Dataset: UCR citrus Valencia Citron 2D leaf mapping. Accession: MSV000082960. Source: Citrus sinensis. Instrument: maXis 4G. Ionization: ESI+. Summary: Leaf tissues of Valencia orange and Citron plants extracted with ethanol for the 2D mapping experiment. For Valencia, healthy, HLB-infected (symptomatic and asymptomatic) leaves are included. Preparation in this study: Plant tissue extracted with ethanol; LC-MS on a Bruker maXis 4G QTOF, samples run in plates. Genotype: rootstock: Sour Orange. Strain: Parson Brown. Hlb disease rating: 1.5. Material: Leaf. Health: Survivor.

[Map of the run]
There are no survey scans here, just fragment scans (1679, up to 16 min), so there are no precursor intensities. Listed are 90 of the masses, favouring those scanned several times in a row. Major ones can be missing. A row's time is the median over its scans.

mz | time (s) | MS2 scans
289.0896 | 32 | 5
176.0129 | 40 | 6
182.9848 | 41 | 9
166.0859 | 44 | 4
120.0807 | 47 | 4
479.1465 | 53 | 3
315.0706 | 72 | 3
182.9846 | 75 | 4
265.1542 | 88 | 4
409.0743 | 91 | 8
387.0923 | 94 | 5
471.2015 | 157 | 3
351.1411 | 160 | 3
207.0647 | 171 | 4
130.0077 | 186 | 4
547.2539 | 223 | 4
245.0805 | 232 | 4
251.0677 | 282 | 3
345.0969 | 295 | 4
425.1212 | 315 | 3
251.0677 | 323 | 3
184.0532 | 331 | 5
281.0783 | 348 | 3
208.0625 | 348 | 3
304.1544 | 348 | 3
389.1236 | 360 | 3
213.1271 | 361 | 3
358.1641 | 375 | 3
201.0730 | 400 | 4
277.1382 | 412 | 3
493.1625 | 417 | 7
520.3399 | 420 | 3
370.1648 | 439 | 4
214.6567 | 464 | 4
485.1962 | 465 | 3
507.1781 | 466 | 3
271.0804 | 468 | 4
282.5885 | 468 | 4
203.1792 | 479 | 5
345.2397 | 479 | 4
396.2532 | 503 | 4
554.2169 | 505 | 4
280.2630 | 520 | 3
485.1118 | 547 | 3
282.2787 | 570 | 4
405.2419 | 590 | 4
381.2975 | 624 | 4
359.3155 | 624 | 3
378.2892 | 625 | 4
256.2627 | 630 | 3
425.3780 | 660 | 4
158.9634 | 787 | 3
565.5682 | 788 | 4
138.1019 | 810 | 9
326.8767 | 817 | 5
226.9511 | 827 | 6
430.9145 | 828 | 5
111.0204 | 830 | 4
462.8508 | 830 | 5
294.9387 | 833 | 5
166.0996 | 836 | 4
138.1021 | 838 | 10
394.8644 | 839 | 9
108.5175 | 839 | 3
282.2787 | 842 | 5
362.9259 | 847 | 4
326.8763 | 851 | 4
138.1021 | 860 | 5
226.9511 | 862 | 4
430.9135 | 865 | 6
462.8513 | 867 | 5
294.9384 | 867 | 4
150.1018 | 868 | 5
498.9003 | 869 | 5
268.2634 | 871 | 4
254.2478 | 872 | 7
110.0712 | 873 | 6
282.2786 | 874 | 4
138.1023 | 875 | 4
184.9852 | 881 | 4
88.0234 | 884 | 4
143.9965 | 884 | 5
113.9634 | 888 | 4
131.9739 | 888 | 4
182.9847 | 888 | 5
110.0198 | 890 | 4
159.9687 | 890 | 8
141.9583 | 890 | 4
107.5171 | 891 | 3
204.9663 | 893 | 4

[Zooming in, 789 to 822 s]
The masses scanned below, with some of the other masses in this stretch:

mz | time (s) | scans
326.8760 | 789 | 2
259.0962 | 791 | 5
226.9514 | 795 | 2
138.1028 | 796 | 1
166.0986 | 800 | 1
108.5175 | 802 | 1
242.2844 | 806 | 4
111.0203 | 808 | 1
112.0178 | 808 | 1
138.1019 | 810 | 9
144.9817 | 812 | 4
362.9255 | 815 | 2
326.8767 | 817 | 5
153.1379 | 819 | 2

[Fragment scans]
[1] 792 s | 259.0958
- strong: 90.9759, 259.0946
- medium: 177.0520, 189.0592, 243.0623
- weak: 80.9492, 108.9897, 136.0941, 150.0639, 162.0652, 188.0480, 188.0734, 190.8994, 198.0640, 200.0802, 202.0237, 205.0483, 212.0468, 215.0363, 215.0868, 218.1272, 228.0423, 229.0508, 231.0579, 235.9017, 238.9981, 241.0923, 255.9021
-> Ion formula C15H15O4+; adduct and structure open. This scan alone may not settle the call.

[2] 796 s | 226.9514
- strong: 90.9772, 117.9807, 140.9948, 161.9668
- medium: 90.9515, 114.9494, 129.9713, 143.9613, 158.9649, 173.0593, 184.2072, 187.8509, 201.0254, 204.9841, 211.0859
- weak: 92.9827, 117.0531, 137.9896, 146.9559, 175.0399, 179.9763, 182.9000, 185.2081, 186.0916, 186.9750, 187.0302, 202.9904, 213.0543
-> Reads as salt cluster ion. This scan alone may not settle the call. Estimated probability 0.78.

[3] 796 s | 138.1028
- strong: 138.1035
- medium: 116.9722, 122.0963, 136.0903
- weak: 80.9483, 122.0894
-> Best ion formula, uncertain: C7H12N3+.

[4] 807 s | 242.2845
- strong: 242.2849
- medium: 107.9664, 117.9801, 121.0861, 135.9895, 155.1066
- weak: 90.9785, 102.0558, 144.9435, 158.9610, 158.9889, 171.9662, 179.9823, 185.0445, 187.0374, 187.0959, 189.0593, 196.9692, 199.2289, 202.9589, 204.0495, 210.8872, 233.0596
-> Best ion formula, uncertain: C16H36N+.

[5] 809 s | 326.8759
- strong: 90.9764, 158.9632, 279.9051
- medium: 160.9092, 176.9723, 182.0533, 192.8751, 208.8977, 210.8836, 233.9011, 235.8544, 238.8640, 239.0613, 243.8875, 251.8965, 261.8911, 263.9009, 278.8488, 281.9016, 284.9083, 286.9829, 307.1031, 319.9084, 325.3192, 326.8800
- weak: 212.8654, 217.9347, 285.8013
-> Reads as inorganic or metal-containing ion. Estimated probability 0.65.

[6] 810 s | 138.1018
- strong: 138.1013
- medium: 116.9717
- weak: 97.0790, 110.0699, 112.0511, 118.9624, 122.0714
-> Best ion formula, uncertain: C7H12N3+. This scan alone may not settle the call.

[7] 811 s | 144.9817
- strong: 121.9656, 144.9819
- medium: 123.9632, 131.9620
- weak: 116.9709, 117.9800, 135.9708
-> Reads as inorganic or metal-containing ion. Estimated probability 0.80.

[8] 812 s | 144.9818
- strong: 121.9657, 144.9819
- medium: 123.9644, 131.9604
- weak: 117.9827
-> Reads as inorganic or metal-containing ion. Estimated probability 0.80.

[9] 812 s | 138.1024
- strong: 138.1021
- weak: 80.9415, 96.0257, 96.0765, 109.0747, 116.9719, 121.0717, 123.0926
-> C7H12N3+; most likely C7H11N3 as [M+H]+. No structure assigned.

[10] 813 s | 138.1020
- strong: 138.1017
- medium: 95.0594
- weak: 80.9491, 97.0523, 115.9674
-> Best ion formula, uncertain: C7H12N3+. This scan alone may not settle the call.

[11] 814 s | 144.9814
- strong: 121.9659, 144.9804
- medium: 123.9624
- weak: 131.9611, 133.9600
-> Reads as inorganic or metal-containing ion. Estimated probability 0.80.

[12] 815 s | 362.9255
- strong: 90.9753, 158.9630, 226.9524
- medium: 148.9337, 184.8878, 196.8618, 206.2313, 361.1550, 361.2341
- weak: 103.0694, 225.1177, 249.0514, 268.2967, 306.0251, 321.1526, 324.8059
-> Reads as salt cluster ion. Estimated probability 0.80.

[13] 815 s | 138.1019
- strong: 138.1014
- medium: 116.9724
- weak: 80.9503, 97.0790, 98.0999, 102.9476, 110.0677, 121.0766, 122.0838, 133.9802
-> Best ion formula, uncertain: C7H12N3+. This scan alone may not settle the call.

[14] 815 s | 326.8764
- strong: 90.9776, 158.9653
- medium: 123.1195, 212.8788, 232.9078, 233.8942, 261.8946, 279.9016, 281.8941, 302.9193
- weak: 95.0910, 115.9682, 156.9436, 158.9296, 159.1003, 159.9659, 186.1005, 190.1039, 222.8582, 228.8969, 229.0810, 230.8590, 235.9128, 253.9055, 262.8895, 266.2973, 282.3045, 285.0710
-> Reads as inorganic or metal-containing ion. Estimated probability 0.65.

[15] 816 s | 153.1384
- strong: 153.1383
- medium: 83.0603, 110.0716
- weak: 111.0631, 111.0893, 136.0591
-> Best ion formula, uncertain: C9H17N2+.

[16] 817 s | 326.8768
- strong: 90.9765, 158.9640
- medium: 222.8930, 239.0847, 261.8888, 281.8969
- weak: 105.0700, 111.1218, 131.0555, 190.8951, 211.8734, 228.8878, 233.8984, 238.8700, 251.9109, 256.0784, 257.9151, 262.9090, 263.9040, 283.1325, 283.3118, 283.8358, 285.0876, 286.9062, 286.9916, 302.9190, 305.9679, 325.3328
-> Reads as inorganic or metal-containing ion. Estimated probability 0.65.

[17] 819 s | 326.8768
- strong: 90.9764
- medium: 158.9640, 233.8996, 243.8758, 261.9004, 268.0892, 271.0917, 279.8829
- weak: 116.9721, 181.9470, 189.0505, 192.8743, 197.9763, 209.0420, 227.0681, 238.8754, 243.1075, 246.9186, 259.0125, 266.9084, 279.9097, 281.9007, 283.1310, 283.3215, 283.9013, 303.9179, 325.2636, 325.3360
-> Reads as inorganic or metal-containing ion. Estimated probability 0.65.

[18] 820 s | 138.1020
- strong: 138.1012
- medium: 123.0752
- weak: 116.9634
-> Best ion formula, uncertain: C7H12N3+. This scan alone may not settle the call.

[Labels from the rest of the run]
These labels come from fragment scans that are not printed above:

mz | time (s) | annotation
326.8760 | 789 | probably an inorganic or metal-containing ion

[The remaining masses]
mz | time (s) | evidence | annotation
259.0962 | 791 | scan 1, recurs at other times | probably C15H15O4+ (perhaps background, or a peak's tail)
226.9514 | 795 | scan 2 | probably a salt cluster ion
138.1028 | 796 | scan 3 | tentatively C7H12N3+
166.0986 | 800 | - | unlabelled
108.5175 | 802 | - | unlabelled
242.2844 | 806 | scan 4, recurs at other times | tentatively C16H36N+ (perhaps background, or a peak's tail)
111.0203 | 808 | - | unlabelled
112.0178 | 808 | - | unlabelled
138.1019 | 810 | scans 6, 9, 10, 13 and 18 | probably C7H11N3 [M+H]+
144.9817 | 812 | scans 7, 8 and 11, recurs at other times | probably an inorganic or metal-containing ion (perhaps background, or a peak's tail)
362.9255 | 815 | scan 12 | probably a salt cluster ion
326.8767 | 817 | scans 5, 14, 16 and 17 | probably an inorganic or metal-containing ion
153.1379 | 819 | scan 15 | tentatively C9H17N2+